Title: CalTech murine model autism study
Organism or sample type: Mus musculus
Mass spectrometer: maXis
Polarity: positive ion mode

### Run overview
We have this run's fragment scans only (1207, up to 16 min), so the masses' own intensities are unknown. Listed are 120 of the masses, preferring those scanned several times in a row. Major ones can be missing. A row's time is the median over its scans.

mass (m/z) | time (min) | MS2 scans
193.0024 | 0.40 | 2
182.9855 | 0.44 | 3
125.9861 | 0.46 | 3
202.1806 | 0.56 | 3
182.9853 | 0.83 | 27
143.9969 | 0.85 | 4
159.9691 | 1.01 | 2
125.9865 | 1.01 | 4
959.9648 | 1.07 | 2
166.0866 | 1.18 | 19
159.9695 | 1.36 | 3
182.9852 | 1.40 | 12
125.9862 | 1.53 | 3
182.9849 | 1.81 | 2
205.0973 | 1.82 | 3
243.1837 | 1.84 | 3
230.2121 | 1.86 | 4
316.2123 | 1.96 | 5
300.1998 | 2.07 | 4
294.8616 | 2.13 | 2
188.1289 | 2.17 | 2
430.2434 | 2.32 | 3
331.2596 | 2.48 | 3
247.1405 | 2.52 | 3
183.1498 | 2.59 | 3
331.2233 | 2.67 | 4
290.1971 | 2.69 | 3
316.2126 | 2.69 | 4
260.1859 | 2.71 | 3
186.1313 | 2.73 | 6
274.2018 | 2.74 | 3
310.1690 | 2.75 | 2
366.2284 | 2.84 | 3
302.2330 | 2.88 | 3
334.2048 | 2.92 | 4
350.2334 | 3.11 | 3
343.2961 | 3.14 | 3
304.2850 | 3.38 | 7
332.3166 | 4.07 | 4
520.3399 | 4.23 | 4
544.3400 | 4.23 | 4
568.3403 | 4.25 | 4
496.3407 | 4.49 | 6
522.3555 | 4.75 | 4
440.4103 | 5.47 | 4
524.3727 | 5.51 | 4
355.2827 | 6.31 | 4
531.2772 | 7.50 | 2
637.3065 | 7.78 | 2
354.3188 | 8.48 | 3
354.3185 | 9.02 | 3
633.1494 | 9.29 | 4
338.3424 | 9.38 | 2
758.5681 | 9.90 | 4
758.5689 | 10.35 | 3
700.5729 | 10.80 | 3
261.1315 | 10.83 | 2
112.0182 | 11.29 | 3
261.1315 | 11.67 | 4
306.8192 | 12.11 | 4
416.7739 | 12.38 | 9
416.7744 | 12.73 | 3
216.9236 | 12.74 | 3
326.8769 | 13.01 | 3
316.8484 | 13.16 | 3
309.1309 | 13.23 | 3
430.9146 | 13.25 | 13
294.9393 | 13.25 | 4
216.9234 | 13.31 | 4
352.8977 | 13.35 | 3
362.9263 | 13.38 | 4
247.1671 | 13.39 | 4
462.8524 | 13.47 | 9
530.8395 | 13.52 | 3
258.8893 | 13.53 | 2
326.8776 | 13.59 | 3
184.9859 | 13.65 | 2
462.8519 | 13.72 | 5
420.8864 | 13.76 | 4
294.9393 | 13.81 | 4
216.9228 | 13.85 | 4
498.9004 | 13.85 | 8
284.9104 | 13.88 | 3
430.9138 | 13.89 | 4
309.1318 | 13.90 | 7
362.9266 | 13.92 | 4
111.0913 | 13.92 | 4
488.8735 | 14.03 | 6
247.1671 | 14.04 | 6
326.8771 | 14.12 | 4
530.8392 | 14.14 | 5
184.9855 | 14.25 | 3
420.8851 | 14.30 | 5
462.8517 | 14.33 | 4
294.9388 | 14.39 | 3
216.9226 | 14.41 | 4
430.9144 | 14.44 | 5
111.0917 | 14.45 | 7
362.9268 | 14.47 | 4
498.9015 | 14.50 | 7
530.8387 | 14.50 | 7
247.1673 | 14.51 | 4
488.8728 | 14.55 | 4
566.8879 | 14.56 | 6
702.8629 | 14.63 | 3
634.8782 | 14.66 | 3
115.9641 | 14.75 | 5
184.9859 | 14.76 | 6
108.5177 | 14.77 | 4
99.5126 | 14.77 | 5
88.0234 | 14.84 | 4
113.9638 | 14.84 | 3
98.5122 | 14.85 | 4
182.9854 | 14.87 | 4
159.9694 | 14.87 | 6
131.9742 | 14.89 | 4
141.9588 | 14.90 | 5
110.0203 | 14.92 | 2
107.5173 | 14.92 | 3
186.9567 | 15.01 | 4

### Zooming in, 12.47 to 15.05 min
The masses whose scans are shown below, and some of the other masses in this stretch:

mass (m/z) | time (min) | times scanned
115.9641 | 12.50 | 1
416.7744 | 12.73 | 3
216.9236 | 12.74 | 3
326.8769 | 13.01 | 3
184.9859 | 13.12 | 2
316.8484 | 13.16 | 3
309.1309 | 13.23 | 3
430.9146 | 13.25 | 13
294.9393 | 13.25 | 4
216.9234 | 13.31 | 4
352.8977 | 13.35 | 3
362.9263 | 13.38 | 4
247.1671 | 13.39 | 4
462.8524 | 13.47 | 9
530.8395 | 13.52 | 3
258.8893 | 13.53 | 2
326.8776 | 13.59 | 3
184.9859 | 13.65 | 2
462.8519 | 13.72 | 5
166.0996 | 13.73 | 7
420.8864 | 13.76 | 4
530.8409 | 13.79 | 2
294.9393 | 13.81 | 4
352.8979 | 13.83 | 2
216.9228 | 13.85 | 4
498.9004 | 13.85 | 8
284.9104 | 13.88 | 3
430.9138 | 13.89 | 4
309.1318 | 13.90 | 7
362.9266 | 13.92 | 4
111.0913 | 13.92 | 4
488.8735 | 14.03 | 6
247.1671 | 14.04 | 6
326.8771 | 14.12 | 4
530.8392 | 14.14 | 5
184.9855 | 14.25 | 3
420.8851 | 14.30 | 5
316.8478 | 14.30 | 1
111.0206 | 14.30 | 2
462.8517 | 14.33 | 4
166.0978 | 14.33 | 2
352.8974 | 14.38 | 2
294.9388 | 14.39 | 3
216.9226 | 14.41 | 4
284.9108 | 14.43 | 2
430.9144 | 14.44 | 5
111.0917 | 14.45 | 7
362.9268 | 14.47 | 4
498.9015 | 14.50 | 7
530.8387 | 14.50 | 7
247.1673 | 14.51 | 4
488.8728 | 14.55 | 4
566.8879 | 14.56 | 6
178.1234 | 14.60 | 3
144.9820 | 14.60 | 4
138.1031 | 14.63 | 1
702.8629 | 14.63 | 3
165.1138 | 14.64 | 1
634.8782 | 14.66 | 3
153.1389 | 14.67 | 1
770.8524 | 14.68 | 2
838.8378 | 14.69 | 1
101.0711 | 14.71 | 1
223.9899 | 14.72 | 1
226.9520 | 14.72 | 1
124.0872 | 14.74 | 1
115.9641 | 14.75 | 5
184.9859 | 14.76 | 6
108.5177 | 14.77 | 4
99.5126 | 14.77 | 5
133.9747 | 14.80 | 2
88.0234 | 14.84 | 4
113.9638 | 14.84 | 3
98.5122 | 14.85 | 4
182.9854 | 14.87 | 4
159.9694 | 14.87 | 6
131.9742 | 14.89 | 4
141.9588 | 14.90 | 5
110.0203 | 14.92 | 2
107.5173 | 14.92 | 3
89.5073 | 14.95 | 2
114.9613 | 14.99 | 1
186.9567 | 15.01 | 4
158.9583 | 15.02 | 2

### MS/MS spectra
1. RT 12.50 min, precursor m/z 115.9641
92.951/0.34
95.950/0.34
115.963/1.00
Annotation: Reads as inorganic or metal-containing ion. (p = 0.80)

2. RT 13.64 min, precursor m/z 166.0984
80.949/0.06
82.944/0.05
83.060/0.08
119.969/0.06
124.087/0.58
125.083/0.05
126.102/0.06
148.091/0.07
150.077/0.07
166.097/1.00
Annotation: Ion C8H12N3O+, likely [M+H]+ of C8H11N3O; structure open. (p = 0.91).
Possible structures for C8H11N3O [M+H]+ (probability):
N-(4,6-dimethylpyrimidin-2-yl)acetamide, CC(=O)Nc1nc(C)cc(C)n1: 0.06
1-(4,6-dimethyl-1,3,5-triazin-2-yl)propan-2-one, CC(=O)Cc1nc(C)nc(C)n1: 0.05
CC(=O)Nc1cnc(C)nc1C (in silico): 0.03
N-(2,5-dimethylpyrimidin-4-yl)acetamide, CC(=O)Nc1nc(C)ncc1C (in silico): 0.03
other: 0.83
Annotated peaks:
166.097 C8H12N3O+ precursor
124.087 C6H10N3+ (loss of C2H2O)
83.060 C4H7N2+ (loss of C4H5NO)

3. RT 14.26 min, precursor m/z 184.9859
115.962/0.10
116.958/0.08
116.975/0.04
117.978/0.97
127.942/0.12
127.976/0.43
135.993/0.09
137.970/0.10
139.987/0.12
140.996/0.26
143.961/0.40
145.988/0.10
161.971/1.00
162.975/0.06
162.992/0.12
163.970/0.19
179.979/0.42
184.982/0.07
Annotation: Reads as inorganic or metal-containing ion. (p = 0.80)

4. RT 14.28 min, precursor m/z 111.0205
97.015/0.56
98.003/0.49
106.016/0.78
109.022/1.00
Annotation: Tentative composition C2H8O3P+. A better scan would help confirm this.

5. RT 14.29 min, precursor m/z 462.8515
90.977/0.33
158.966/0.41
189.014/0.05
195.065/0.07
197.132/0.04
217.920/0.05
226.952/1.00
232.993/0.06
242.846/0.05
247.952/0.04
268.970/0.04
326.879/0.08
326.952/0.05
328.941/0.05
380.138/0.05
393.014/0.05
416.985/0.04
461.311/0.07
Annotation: Reads as inorganic or metal-containing ion. A better scan would help confirm this. (p = 0.78)

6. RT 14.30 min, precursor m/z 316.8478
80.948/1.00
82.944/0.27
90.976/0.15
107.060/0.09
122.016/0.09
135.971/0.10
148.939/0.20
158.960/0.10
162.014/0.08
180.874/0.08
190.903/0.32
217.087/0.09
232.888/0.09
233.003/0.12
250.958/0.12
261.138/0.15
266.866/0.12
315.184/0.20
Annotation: Reads as inorganic or metal-containing ion. A better scan would help confirm this. (p = 0.73)

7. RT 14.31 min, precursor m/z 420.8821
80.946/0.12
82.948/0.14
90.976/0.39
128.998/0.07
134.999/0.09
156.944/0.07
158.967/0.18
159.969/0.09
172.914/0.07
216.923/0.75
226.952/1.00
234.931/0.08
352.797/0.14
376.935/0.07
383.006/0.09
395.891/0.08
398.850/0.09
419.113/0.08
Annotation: Reads as inorganic or metal-containing ion. A better scan would help confirm this. (p = 0.77)

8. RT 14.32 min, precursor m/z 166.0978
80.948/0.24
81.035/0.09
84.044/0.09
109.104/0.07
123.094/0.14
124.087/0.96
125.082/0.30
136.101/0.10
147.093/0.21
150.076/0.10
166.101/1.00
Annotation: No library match. No formula scored well. Losses from the precursor: C2H2O to 124.087.

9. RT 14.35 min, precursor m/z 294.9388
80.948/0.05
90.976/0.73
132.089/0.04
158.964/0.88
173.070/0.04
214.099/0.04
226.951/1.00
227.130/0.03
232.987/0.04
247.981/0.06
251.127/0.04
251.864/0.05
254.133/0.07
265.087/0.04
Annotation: Reads as salt cluster ion. (p = 0.97)

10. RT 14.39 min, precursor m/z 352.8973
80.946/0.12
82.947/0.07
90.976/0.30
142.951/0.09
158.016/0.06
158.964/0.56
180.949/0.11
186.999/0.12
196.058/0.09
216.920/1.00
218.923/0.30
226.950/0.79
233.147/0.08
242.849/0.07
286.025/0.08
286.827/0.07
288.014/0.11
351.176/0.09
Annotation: Reads as inorganic or metal-containing ion. (p = 0.80)

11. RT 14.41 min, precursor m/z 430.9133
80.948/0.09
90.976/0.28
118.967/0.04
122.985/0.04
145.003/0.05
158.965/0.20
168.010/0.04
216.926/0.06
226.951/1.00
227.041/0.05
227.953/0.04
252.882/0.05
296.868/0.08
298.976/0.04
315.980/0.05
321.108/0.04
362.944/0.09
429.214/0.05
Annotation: Reads as salt cluster ion. A better scan would help confirm this. (p = 0.66)

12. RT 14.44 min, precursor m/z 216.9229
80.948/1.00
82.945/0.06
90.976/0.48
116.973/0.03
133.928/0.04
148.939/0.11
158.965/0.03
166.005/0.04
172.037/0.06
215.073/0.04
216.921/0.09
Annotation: Likely salt cluster ion: C2H2O4ClNa4+. (p = 0.97)

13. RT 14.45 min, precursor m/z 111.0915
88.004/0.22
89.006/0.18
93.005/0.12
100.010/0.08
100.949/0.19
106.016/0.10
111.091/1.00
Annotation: Tentative composition C6H11N2+. A better scan would help confirm this.

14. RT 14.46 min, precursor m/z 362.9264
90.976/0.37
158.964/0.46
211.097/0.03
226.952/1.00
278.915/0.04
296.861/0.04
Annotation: Reads as salt cluster ion. (p = 0.80)

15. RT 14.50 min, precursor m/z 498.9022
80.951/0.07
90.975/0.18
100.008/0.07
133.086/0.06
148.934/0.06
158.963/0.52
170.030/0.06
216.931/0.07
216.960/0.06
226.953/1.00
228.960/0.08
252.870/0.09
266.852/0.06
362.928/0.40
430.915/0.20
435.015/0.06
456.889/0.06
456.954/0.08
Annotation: Reads as salt cluster ion. A better scan would help confirm this. (p = 0.78)

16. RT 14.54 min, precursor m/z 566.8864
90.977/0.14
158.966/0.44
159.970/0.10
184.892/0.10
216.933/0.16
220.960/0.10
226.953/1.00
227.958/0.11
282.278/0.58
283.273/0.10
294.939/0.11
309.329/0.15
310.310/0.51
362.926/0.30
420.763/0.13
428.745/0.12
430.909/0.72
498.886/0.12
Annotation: Reads as salt cluster ion. A better scan would help confirm this. (p = 0.75)

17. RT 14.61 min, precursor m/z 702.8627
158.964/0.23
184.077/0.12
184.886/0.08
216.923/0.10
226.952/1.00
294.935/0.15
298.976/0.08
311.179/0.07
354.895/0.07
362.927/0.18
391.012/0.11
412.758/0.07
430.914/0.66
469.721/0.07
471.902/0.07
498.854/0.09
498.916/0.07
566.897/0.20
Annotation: Reads as salt cluster ion. A better scan would help confirm this. (p = 0.89)

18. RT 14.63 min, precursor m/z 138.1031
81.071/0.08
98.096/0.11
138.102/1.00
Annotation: Ion C7H12N3+, likely [M+H]+ of C7H11N3; structure open. A better scan would help confirm this. (p = 0.81).
Annotated peaks:
138.102 C7H12N3+ precursor
98.096 C6H12N+ (loss of CN2)

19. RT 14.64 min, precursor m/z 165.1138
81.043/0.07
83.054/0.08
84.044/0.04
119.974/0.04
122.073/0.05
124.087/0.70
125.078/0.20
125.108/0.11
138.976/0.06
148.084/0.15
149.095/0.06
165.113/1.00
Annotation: Tentative composition C8H13N4+. A better scan would help confirm this. (p = 0.68).
Annotated peaks:
165.113 C8H13N4+ precursor
125.108 C7H13N2+ (loss of CN2)
124.087 C6H10N3+ (loss of C2H3N)

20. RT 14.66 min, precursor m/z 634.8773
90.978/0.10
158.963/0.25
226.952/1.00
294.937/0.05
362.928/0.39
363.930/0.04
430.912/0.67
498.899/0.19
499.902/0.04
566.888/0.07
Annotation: Reads as salt cluster ion. (p = 0.80)

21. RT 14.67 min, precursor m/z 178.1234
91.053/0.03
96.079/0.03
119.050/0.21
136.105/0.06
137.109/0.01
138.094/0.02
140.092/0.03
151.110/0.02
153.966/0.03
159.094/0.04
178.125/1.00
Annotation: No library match. Ranked ion formulas (unconfirmed): C11H16NO+ 0.44. Losses from the precursor: C3H9N to 119.050.

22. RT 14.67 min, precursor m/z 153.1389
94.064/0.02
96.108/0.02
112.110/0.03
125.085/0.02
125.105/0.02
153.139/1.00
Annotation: Tentative composition C9H17N2+. A better scan would help confirm this.

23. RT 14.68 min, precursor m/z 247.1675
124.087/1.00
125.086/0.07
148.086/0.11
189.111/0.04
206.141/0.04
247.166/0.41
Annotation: Tentative composition C12H19N6+. (p = 0.74).
Annotated peaks:
247.166 C12H19N6+ precursor
148.086 C8H10N3+ (loss of C4H9N3)
124.087 C6H10N3+

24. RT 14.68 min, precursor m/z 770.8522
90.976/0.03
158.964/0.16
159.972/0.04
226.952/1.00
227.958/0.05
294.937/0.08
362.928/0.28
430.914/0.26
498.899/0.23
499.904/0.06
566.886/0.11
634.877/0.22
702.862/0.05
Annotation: Reads as salt cluster ion. (p = 0.90)

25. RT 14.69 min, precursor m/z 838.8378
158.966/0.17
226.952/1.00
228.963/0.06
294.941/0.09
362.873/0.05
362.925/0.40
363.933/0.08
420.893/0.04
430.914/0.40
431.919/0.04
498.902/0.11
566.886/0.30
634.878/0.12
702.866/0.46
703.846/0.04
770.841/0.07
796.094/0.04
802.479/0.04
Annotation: Reads as salt cluster ion. (p = 0.77)

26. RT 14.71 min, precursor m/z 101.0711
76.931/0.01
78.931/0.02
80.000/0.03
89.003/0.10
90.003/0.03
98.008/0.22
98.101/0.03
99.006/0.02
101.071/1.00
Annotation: Tentative composition C4H9N2O+. A better scan would help confirm this.

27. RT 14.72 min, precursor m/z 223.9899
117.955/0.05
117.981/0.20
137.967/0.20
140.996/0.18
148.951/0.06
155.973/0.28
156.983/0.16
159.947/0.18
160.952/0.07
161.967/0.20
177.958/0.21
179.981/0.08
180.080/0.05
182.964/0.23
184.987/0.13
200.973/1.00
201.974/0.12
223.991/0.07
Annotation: Reads as inorganic or metal-containing ion. A better scan would help confirm this. (p = 0.63)

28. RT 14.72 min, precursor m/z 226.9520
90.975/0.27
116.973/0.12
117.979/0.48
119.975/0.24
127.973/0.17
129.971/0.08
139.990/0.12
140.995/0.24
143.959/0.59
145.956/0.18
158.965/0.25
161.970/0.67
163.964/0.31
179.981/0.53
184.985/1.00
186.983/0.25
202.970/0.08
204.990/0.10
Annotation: Reads as salt cluster ion. (p = 0.80)

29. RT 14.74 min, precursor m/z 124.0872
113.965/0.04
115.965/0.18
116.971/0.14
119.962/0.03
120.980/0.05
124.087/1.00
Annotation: Tentative composition C6H10N3+.

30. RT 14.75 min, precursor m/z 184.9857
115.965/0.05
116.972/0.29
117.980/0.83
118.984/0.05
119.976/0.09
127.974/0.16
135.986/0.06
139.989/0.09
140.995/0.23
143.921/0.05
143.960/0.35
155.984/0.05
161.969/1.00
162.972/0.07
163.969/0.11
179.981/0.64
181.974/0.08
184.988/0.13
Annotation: Reads as inorganic or metal-containing ion. (p = 0.80)

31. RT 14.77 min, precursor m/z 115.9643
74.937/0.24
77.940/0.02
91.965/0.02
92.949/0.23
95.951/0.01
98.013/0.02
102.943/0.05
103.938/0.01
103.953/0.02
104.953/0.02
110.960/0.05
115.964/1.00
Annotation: Reads as inorganic or metal-containing ion. (p = 0.80)

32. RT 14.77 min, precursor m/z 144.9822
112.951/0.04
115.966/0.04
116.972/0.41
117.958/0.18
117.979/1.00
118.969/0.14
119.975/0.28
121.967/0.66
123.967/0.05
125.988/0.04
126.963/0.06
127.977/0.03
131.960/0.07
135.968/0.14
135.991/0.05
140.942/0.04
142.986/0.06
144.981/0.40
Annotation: Reads as inorganic or metal-containing ion. (p = 0.80)

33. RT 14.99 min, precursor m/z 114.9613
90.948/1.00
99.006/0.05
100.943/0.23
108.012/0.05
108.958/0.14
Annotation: Reads as inorganic or metal-containing ion. (p = 0.80)

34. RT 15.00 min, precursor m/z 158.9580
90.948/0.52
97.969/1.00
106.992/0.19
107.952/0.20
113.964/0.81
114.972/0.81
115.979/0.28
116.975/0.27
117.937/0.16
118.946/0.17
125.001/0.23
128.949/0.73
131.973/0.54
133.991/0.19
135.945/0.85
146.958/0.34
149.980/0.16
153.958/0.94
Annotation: Reads as inorganic or metal-containing ion. (p = 0.80)

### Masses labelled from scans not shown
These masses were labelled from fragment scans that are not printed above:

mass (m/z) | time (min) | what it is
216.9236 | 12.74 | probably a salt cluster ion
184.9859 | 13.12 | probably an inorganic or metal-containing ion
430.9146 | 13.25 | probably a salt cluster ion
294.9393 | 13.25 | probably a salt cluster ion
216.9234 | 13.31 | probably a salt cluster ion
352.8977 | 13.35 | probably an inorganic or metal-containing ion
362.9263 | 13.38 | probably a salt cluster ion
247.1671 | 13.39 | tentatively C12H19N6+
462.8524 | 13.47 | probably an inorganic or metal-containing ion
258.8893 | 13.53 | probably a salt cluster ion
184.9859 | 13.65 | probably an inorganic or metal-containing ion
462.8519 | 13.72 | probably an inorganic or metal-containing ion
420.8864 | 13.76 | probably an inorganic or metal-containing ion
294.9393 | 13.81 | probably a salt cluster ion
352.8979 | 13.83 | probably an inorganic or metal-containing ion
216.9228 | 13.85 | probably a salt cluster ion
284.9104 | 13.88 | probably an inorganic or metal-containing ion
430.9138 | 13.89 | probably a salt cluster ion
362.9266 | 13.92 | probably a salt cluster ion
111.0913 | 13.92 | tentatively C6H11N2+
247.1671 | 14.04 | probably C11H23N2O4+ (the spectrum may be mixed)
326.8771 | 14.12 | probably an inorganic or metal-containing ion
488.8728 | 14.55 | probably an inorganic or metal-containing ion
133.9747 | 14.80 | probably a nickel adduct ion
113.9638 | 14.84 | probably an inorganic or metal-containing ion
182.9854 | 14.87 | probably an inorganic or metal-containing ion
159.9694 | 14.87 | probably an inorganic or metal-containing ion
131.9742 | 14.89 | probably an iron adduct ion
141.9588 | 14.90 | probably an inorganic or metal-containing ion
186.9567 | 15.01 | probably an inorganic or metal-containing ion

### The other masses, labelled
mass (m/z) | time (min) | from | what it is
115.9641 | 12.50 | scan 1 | probably an inorganic or metal-containing ion
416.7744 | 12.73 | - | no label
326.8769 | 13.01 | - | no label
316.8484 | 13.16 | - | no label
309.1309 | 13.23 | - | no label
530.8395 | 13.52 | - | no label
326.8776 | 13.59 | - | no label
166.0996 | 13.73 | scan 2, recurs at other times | probably C8H11N3O [M+H]+ (perhaps background, or a peak's tail)
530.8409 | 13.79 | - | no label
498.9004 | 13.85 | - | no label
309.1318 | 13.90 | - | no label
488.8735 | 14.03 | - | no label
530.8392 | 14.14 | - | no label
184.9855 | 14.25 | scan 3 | probably an inorganic or metal-containing ion
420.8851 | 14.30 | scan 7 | probably an inorganic or metal-containing ion
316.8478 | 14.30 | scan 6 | probably an inorganic or metal-containing ion
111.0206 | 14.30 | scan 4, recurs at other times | tentatively C2H8O3P+ (perhaps background, or a peak's tail)
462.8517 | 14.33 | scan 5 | probably an inorganic or metal-containing ion
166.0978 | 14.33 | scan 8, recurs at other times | no label (perhaps background, or a peak's tail)
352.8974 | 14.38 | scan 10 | probably an inorganic or metal-containing ion
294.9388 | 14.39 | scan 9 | probably a salt cluster ion
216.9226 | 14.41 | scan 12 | probably a salt cluster ion
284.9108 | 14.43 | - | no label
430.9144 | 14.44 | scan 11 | probably a salt cluster ion
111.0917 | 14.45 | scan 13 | tentatively C6H11N2+
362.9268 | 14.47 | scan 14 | probably a salt cluster ion
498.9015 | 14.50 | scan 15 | probably a salt cluster ion
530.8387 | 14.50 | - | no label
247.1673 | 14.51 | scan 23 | tentatively C12H19N6+
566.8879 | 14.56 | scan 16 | probably a salt cluster ion
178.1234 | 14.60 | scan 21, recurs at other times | no label (perhaps background, or a peak's tail)
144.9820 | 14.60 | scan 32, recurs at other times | probably an inorganic or metal-containing ion (perhaps background, or a peak's tail)
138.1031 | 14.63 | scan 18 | probably C7H11N3 [M+H]+
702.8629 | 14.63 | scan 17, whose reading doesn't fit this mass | no label
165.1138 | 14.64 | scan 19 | tentatively C8H13N4+
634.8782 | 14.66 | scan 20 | probably a salt cluster ion
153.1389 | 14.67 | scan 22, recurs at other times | tentatively C9H17N2+ (perhaps background, or a peak's tail)
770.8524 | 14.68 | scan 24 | probably a salt cluster ion
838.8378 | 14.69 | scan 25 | probably a salt cluster ion
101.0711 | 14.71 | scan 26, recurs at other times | tentatively C4H9N2O+ (perhaps background, or a peak's tail)
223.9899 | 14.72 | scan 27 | probably an inorganic or metal-containing ion
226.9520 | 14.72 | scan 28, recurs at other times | probably a salt cluster ion (perhaps background, or a peak's tail)
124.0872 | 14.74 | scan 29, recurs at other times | tentatively C6H10N3+ (perhaps background, or a peak's tail)
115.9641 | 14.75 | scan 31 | probably an inorganic or metal-containing ion
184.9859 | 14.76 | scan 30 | probably an inorganic or metal-containing ion
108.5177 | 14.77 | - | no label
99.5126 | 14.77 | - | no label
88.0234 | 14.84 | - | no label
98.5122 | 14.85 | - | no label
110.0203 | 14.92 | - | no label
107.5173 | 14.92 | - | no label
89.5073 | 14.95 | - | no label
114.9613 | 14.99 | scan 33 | probably an inorganic or metal-containing ion
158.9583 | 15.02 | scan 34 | probably an inorganic or metal-containing ion